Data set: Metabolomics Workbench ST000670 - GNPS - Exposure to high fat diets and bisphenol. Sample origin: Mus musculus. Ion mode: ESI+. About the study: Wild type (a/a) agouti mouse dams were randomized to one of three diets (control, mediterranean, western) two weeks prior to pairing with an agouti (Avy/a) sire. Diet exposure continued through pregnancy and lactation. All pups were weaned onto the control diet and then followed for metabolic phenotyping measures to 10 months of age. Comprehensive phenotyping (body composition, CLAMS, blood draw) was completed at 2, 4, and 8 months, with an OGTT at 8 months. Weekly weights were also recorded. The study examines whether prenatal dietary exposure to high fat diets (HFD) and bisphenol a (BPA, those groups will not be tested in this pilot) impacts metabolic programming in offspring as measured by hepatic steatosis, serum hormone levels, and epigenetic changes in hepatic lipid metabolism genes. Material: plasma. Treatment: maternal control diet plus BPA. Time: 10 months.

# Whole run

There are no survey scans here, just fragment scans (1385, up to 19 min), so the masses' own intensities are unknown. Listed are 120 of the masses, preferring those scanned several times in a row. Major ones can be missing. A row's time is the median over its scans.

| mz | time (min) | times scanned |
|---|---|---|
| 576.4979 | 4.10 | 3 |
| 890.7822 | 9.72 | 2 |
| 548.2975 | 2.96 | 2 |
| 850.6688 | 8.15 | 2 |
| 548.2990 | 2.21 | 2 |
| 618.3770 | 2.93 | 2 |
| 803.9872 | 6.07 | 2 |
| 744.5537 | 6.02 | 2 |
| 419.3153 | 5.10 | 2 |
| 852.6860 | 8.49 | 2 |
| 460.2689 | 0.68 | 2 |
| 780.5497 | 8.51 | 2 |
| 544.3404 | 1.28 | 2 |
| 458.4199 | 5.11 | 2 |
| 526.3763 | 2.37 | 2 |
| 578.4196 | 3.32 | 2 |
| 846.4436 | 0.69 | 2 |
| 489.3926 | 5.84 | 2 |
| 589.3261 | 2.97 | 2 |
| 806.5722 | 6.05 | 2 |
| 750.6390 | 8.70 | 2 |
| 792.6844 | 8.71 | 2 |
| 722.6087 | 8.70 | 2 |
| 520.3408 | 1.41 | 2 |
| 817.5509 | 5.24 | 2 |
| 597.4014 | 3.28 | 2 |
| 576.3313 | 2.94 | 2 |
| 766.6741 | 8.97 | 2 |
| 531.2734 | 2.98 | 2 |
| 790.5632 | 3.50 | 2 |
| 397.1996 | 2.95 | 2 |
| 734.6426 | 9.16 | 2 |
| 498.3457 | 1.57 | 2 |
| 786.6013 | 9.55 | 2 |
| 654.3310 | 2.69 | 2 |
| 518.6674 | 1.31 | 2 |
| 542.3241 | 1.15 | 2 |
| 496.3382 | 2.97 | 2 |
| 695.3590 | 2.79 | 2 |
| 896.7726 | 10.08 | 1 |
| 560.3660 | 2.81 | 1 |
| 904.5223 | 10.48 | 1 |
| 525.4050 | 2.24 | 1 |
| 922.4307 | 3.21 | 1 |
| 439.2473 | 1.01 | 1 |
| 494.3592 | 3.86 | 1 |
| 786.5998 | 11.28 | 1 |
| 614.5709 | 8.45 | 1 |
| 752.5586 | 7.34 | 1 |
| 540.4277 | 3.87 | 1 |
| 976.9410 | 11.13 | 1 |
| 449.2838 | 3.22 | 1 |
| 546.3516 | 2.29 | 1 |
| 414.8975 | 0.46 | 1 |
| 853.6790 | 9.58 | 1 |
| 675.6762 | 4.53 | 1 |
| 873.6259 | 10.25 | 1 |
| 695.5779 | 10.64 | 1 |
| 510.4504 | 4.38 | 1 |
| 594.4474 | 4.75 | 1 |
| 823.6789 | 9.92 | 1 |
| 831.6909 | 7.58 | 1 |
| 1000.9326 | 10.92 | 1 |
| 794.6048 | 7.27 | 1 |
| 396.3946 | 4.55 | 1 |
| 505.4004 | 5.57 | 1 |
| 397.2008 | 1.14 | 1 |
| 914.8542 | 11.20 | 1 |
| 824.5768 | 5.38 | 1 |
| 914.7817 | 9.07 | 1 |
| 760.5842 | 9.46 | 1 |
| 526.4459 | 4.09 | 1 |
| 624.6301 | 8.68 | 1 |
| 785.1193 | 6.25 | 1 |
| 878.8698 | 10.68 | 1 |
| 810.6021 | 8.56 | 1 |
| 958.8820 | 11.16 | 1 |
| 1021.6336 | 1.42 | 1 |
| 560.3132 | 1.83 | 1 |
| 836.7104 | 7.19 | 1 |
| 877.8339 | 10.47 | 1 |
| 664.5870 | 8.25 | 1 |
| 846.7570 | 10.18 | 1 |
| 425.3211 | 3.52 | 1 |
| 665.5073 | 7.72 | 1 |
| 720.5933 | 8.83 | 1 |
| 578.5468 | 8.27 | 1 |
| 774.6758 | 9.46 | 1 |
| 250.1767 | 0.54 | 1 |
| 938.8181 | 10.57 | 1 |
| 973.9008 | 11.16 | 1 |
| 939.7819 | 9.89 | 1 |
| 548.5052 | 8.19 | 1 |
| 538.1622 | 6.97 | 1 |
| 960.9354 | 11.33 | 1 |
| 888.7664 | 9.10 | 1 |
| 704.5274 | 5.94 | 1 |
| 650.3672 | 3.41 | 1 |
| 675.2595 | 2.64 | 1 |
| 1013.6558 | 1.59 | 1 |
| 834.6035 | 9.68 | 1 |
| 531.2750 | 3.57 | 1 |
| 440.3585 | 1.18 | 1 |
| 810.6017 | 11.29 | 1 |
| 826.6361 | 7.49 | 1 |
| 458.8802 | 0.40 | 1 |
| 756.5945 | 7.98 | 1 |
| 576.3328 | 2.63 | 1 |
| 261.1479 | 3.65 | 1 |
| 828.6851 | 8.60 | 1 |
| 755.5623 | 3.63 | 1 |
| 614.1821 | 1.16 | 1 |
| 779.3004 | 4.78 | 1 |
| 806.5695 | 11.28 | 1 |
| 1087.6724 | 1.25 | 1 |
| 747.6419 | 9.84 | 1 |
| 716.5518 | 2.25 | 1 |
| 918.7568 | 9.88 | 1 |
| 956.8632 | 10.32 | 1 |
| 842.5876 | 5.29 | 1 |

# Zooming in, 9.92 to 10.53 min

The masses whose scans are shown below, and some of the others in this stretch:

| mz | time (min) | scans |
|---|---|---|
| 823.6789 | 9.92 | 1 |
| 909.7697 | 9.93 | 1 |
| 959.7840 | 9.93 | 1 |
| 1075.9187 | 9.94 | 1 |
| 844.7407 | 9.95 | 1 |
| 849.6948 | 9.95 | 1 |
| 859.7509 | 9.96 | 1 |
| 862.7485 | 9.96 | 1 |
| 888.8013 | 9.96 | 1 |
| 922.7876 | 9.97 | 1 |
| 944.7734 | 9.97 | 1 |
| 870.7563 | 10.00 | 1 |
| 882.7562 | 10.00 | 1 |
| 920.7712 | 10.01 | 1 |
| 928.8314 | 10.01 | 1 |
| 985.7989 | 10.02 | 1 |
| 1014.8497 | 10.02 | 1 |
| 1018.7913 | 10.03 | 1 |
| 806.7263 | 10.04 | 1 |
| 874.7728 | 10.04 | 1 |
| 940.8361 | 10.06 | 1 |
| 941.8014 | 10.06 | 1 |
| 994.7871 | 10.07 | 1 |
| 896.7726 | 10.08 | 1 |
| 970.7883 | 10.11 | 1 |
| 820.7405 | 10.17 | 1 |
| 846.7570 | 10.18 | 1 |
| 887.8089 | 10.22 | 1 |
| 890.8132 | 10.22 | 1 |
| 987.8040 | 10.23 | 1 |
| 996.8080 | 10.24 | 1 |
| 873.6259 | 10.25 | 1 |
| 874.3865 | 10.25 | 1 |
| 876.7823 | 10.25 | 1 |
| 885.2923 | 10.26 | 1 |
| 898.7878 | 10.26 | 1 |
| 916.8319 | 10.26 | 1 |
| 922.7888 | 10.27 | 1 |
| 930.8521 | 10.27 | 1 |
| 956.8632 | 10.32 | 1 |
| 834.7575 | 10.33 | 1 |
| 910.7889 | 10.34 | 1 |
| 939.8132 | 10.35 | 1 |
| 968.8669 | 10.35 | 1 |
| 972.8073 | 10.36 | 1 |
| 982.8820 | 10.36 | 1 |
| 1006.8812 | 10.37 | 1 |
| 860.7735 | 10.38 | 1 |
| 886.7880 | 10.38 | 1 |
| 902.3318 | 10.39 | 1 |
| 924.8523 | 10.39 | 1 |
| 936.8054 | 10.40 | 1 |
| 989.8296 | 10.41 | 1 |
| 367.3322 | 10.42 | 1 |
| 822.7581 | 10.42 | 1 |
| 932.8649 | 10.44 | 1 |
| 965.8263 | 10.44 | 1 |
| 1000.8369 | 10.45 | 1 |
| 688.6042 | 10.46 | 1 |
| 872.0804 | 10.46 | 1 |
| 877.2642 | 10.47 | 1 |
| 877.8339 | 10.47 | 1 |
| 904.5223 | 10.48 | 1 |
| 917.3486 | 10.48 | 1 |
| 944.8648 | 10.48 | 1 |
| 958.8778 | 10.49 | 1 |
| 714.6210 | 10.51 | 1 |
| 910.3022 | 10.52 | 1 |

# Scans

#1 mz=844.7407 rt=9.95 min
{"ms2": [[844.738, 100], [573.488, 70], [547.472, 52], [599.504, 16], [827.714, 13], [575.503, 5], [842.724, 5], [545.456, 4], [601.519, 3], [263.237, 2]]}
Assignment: [M+NH4]+ of TG 50:4, C53H94O6 (rule-based lipid annotation). Sum composition; the individual chains are not resolved.
Peak assignments:
  844.738 C53H98NO6+ (precursor)
  827.714 C53H95O6+ loss of NH3
  599.504 C39H67O4+
  575.503 C37H67O4+
  573.488 C37H65O4+
  547.472 C35H63O4+
  545.456 C35H61O4+

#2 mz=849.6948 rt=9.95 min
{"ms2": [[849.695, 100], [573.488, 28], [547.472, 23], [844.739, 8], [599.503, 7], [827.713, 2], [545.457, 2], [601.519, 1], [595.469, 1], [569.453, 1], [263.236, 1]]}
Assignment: Comes out with scan 1, and the two masses fit one molecule, C53H94O6, as [M+NH4]+ there and [M+Na]+ here. So this ion is probably C53H94NaO6+.

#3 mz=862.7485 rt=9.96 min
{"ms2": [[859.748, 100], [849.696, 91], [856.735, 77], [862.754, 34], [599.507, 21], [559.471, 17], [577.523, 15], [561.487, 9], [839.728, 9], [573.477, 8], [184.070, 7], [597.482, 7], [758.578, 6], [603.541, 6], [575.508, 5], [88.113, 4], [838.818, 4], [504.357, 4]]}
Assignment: Best ion formula, uncertain: C53H100NO7+. This ion alone may not settle the call. Much of the strong signal is not assigned to this ion.

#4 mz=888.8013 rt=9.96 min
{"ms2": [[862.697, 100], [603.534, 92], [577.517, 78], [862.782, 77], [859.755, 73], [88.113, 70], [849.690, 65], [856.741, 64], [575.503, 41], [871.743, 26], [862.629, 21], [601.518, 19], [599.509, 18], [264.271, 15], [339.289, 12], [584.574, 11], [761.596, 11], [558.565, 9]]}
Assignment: Best ion formula, uncertain: C56H106NO6+. (p = 0.84).
Peak assignments:
  862.782 C54H104NO6+ loss of C2H2
  603.534 C39H71O4+
  601.518 C39H69O4+
  584.574 C40H74NO+
  577.517 C37H69O4+
  575.503 C37H67O4+
  558.565 C38H72NO+
  339.289 C21H39O3+

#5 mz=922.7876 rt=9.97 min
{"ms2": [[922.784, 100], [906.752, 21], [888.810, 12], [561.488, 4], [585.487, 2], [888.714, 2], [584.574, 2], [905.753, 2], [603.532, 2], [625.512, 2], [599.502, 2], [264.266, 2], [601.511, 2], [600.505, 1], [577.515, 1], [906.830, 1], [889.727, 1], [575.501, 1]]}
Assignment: Ion formula C59H104NO6+; adduct and structure open. (p = 0.92). Likely class: Glycerolipids.
Peak assignments:
  922.784 C59H104NO6+ (precursor)
  906.752 C58H100NO6+ loss of CH4
  905.753 C59H101O6+ loss of NH3
  603.532 C39H71O4+
  599.502 C39H67O4+
  585.487 C38H65O4+
  584.574 C40H74NO+
  577.515 C37H69O4+
  575.501 C37H67O4+
  561.488 C36H65O4+

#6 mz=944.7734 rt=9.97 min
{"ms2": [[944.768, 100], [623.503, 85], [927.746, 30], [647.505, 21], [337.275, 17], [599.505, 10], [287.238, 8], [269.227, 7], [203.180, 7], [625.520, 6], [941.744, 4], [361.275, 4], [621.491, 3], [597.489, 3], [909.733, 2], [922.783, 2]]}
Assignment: Ion formula C59H103NNaO6+; adduct and structure open. This ion alone may not settle the call. (p = 0.90).
Peak assignments:
  944.768 C59H103NNaO6+ (precursor)
  927.746 C59H100NaO6+ loss of NH3
  361.275 C23H37O3+
  337.275 C21H37O3+
  287.238 C20H31O+
  269.227 C20H29+
  203.180 C15H23+

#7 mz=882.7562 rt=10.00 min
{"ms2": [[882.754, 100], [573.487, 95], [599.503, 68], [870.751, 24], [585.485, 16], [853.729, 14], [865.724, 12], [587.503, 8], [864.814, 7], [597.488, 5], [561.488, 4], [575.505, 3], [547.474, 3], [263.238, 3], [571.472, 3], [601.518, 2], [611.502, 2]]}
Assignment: Best ion formula, uncertain: C56H100NO6+. (p = 0.78).
Peak assignments:
  882.754 C56H100NO6+ (precursor)
  865.724 C56H97O6+ loss of NH3
  853.729 C55H97O6+ loss of CH3N
  599.503 C39H67O4+
  597.488 C39H65O4+
  587.503 C38H67O4+
  585.485 C38H65O4+
  573.487 C37H65O4+
  561.488 C36H65O4+

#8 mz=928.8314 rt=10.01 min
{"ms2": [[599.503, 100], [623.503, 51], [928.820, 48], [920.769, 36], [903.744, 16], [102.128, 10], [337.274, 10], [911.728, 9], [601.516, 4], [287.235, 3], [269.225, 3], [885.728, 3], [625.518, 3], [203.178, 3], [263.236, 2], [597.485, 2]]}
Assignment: Best ion formula, uncertain: C59H110NO6+.

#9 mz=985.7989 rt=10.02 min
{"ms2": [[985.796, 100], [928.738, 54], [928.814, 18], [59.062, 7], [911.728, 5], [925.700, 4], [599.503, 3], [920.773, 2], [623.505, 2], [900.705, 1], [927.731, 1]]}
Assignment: Ion formula C63H105N2O6+; adduct and structure open. This ion alone may not settle the call. (p = 0.97).
Peak assignments:
  985.796 C63H105N2O6+ (precursor)
  928.738 C60H98NO6+ loss of C3H7N
  920.773 C59H102NO6+ loss of C4H3N
  911.728 C59H95N2O5+ loss of C4H10O

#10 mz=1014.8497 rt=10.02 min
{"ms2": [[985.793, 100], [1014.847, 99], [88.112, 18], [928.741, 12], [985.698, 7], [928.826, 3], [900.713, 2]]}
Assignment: Best ion formula, uncertain: C66H112NO6+. A better scan would help confirm this.

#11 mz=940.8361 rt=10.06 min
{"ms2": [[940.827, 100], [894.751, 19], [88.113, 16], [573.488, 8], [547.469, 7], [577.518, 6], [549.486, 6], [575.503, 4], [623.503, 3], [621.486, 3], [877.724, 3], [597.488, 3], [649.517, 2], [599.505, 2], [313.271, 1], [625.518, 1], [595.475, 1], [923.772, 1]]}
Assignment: Best ion formula, uncertain: C60H110NO6+. (p = 0.86).
Peak assignments:
  940.827 C60H110NO6+ (precursor)
  625.518 C41H69O4+
  599.505 C39H67O4+
  597.488 C39H65O4+
  577.518 C37H69O4+
  575.503 C37H67O4+
  573.488 C37H65O4+
  549.486 C35H65O4+
  547.469 C35H63O4+

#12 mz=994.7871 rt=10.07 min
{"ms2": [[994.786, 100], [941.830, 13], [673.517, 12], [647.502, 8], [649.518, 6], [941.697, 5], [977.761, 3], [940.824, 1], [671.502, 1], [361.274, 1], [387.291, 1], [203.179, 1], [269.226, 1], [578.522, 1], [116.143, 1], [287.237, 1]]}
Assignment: Level 3: TG 62:13 | C65H100O6 | [M+NH4]+.
Peak assignments:
  994.786 C65H104NO6+ (precursor)
  977.761 C65H101O6+ loss of NH3
  673.517 C45H69O4+
  671.502 C45H67O4+
  649.518 C43H69O4+
  647.502 C43H67O4+
  387.291 C25H39O3+
  361.274 C23H37O3+
  287.237 C20H31O+
  269.226 C20H29+
  203.179 C15H23+
  116.143 C7H18N+

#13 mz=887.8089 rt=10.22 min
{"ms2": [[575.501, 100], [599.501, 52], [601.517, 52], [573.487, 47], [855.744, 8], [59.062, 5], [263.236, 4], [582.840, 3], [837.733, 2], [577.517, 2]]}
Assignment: Best ion formula, uncertain: C57H107O6+. This ion alone may not settle the call. (p = 0.82).
Peak assignments:
  601.517 C39H69O4+
  575.501 C37H67O4+
  573.487 C37H65O4+
  263.236 C18H31O+

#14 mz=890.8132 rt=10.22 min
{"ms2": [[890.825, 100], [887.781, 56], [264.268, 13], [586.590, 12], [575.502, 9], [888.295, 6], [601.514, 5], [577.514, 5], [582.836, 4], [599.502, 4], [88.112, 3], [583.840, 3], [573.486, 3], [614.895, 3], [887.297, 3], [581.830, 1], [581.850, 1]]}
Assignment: Ion formula C56H108NO6+; adduct and structure open. A better scan would help confirm this.

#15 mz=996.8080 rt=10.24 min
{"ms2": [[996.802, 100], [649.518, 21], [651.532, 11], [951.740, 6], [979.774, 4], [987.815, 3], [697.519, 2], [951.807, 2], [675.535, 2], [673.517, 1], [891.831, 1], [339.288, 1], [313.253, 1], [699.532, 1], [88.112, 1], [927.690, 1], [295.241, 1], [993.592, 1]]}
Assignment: Level 3: TG 62:12 | C65H102O6 | [M+NH4]+. Only the total of carbons and double bonds is known.
Peak assignments:
  996.802 C65H106NO6+ (precursor)
  979.774 C65H103O6+ loss of NH3
  951.740 C63H99O6+ loss of C2H7N
  697.519 C47H69O4+
  675.535 C45H71O4+
  673.517 C45H69O4+
  651.532 C43H71O4+
  649.518 C43H69O4+
  339.288 C21H39O3+

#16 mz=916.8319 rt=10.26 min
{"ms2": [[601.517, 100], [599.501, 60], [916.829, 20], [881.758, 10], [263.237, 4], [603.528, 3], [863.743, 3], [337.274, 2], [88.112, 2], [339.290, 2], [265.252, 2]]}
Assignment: Best ion formula, uncertain: C58H110NO6+.
Peak assignments:
  916.829 C58H110NO6+ (precursor)
  601.517 C39H69O4+

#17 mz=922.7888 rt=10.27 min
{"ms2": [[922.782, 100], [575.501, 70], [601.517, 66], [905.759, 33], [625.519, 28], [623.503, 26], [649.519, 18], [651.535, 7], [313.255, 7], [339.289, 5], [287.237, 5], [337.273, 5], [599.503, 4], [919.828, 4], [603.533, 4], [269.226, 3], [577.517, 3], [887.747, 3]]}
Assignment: Lipid: TG 56:7 (C59H100O6, [M+NH4]+).
Peak assignments:
  922.782 C59H104NO6+ (precursor)
  905.759 C59H101O6+ loss of NH3
  887.747 C59H99O5+ loss of H2O + NH3
  651.535 C43H71O4+
  649.519 C43H69O4+
  625.519 C41H69O4+
  623.503 C41H67O4+
  603.533 C39H71O4+
  601.517 C39H69O4+
  599.503 C39H67O4+
  577.517 C37H69O4+
  575.501 C37H67O4+
  339.289 C21H39O3+
  337.273 C21H37O3+
  313.255 C22H33O+
  287.237 C20H31O+
  269.226 C20H29+

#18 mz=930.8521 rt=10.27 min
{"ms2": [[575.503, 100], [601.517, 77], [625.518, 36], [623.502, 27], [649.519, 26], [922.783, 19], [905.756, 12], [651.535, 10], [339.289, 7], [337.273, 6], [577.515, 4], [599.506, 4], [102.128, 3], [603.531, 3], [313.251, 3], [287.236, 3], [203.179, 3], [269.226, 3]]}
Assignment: Best ion formula, uncertain: C59H112NO6+. (p = 0.69).
Peak assignments:
  601.517 C39H69O4+
  577.515 C37H69O4+
  575.503 C37H67O4+
  339.289 C21H39O3+
  337.273 C21H37O3+

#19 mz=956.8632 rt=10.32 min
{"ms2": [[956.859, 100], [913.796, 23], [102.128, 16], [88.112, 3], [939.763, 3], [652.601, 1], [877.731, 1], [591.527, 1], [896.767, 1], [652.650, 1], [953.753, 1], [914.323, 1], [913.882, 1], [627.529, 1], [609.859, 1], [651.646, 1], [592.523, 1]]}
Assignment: Best ion formula, uncertain: C61H114NO6+. A better scan would help confirm this.

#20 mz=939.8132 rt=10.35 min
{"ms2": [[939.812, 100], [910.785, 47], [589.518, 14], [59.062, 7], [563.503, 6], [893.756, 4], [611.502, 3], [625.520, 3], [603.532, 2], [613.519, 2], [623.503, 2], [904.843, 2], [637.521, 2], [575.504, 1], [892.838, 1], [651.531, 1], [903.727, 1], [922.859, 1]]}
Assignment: Ion formula C59H107N2O6+; adduct and structure open. This ion alone may not settle the call. (p = 0.93).
Peak assignments:
  939.812 C59H107N2O6+ (precursor)
  910.785 C58H104NO6+ loss of CH3N
  893.756 C58H101O6+ loss of CH6N2
  625.520 C41H69O4+

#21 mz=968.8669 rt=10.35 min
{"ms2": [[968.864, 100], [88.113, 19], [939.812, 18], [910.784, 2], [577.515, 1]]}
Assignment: Best ion formula, uncertain: C62H114NO6+. A better scan would help confirm this. (p = 0.77).
Peak assignments:
  968.864 C62H114NO6+ (precursor)
  910.784 C58H104NO6+ loss of C4H10
  577.515 C37H69O4+

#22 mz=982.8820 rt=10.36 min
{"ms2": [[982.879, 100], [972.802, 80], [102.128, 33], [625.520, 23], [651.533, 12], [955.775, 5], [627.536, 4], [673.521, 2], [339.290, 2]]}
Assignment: Best ion formula, uncertain: C63H116NO6+.

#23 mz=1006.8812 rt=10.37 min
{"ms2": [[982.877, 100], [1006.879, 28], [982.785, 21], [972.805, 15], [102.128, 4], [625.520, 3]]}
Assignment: Best ion formula, uncertain: C65H116NO6+.

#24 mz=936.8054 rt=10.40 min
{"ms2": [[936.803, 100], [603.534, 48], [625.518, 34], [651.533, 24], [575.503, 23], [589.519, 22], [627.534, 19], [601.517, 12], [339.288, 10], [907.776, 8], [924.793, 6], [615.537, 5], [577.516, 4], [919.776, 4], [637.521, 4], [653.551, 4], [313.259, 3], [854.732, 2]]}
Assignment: [M+NH4]+ of TG 57:7, C60H102O6 (rule-based lipid annotation). Only the total of carbons and double bonds is known.
Peak assignments:
  936.803 C60H106NO6+ (precursor)
  919.776 C60H103O6+ loss of NH3
  907.776 C59H103O6+ loss of CH3N
  854.732 C58H96NO3+
  653.551 C43H73O4+
  651.533 C43H71O4+
  637.521 C42H69O4+
  627.534 C41H71O4+
  625.518 C41H69O4+
  603.534 C39H71O4+
  601.517 C39H69O4+
  589.519 C38H69O4+
  577.516 C37H69O4+
  575.503 C37H67O4+
  339.288 C21H39O3+

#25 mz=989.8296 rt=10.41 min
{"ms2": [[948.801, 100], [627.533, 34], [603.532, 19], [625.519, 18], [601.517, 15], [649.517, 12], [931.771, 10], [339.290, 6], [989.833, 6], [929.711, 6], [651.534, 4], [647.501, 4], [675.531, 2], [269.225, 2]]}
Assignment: Best ion formula, uncertain: C63H109N2O6+. This ion alone may not settle the call. (p = 0.71).
Peak assignments:
  989.833 C63H109N2O6+ (precursor)
  948.801 C61H106NO6+ loss of C2H3N
  931.771 C61H103O6+ loss of C2H6N2
  339.290 C21H39O3+

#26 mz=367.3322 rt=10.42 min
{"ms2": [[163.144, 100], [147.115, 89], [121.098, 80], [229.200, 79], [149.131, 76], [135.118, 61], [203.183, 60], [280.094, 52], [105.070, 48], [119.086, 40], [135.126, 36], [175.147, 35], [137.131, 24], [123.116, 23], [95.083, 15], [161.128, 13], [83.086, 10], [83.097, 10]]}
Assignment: Low-mass fragments fit 135.118 C10H15+, 123.116 C9H15+, 119.086 C9H11+, 105.070 C8H9+, 83.086 C6H11+.

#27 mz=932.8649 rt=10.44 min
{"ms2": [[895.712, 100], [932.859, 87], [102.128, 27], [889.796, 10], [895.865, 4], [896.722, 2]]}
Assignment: Best ion formula, uncertain: C59H114NO6+. A better scan would help confirm this.

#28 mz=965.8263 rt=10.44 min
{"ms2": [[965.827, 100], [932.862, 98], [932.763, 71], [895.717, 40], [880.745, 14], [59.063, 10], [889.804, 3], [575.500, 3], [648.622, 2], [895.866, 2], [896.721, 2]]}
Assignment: Best ion formula, uncertain: C61H109N2O6+. This ion alone may not settle the call. Much of the strong signal is not assigned to this ion.

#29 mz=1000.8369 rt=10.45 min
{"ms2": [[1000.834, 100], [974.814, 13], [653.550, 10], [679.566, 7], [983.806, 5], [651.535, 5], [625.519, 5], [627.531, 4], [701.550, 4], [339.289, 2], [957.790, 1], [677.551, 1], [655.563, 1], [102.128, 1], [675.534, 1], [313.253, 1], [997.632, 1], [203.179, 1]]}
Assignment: Ion formula C65H110NO6+; adduct and structure open. (p = 0.94).
Peak assignments:
  1000.834 C65H110NO6+ (precursor)
  983.806 C65H107O6+ loss of NH3
  974.814 C63H108NO6+ loss of C2H2
  957.790 C63H105O6+ loss of C2H5N
  701.550 C47H73O4+
  679.566 C45H75O4+
  677.551 C45H73O4+
  675.534 C45H71O4+
  655.563 C43H75O4+
  653.550 C43H73O4+
  651.535 C43H71O4+
  627.531 C41H71O4+
  625.519 C41H69O4+
  339.289 C21H39O3+
  313.253 C22H33O+
  203.179 C15H23+

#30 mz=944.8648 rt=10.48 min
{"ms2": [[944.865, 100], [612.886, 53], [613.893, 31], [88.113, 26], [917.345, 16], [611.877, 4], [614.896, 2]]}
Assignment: Ion formula C60H114NO6+; adduct and structure open. A better scan would help confirm this.

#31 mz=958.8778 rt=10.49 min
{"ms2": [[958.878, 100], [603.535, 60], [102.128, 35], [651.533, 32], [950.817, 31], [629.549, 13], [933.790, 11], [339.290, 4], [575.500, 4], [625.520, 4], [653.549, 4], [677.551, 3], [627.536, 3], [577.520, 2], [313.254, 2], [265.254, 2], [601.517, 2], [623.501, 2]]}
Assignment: Ion formula C61H116NO6+; adduct and structure open. (p = 0.92). Likely class: Glycerolipids.
Peak assignments:
  958.878 C61H116NO6+ (precursor)
  629.549 C41H73O4+
  603.535 C39H71O4+
  577.520 C37H69O4+
  575.500 C37H67O4+
  339.290 C21H39O3+

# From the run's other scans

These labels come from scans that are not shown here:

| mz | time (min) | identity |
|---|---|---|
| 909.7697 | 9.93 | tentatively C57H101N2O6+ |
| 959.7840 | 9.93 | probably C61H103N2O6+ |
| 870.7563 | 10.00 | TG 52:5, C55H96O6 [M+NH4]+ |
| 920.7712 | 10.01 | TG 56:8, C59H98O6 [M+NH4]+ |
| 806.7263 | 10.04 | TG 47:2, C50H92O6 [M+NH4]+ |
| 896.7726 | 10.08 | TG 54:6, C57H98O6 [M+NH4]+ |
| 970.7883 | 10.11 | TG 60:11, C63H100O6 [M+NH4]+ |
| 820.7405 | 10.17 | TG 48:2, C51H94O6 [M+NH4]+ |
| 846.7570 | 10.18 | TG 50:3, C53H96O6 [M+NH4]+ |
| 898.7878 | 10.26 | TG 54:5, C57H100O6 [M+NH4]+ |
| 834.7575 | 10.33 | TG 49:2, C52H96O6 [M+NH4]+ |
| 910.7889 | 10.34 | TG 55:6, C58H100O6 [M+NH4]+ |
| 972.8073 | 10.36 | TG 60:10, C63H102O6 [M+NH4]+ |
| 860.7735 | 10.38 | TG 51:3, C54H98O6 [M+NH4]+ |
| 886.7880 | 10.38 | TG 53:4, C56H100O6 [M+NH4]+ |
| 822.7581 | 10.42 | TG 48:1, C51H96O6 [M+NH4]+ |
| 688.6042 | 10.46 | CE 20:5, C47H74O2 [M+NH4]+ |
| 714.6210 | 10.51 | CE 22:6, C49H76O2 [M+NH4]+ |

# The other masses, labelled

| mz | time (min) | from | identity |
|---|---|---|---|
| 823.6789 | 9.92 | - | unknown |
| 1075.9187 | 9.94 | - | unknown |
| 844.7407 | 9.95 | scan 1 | TG 50:4, C53H94O6 [M+NH4]+ |
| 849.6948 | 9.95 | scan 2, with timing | probably [M+Na]+ of the molecule that gives 844.7407 (TG 50:4) |
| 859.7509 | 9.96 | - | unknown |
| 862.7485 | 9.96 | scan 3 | tentatively C53H100NO7+ (the spectrum may be mixed) |
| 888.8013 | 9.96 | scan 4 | tentatively C56H106NO6+ |
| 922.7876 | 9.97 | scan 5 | C59H104NO6+ |
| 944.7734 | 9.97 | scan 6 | probably C59H103NNaO6+ |
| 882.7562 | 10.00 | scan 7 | tentatively C56H100NO6+ |
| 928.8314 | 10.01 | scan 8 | tentatively C59H110NO6+ |
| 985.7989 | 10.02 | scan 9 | probably C63H105N2O6+ |
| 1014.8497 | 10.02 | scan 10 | tentatively C66H112NO6+ |
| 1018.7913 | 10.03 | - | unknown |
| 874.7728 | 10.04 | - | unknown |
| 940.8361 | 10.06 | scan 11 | tentatively C60H110NO6+ |
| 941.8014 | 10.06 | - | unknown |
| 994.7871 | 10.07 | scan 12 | TG 62:13, C65H100O6 [M+NH4]+ |
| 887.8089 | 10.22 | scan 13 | tentatively C57H107O6+ |
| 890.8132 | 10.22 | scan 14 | probably C56H108NO6+ |
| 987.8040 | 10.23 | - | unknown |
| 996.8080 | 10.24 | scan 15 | TG 62:12, C65H102O6 [M+NH4]+ |
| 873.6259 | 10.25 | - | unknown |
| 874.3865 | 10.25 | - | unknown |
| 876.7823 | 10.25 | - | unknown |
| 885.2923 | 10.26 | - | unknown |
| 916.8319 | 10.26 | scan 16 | tentatively C58H110NO6+ |
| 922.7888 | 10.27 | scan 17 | TG 56:7, C59H100O6 [M+NH4]+ |
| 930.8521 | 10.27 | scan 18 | tentatively C59H112NO6+ |
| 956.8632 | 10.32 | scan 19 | tentatively C61H114NO6+ |
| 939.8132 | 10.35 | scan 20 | probably C59H107N2O6+ |
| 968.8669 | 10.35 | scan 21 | tentatively C62H114NO6+ |
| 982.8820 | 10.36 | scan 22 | tentatively C63H116NO6+ |
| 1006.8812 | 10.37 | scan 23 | tentatively C65H116NO6+ |
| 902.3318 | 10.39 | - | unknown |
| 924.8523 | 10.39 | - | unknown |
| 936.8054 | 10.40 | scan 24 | TG 57:7, C60H102O6 [M+NH4]+ |
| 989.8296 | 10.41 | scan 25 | tentatively C63H109N2O6+ |
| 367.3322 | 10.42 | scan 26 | unknown |
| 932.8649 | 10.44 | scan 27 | tentatively C59H114NO6+ |
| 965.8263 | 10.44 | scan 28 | tentatively C61H109N2O6+ (the spectrum may be mixed) |
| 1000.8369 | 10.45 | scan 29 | C65H110NO6+ |
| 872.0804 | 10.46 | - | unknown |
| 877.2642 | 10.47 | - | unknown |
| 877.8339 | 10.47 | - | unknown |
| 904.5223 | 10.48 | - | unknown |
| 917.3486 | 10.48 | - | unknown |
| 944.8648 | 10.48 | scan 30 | probably C60H114NO6+ |
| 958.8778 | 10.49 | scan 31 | C61H116NO6+ |
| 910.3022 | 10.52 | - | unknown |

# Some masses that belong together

- At 9.95 min, 2 masses probably come from one molecule, TG 50:4 (C53H94O6): 844.7407 [M+NH4]+ and 849.6948 [M+Na]+.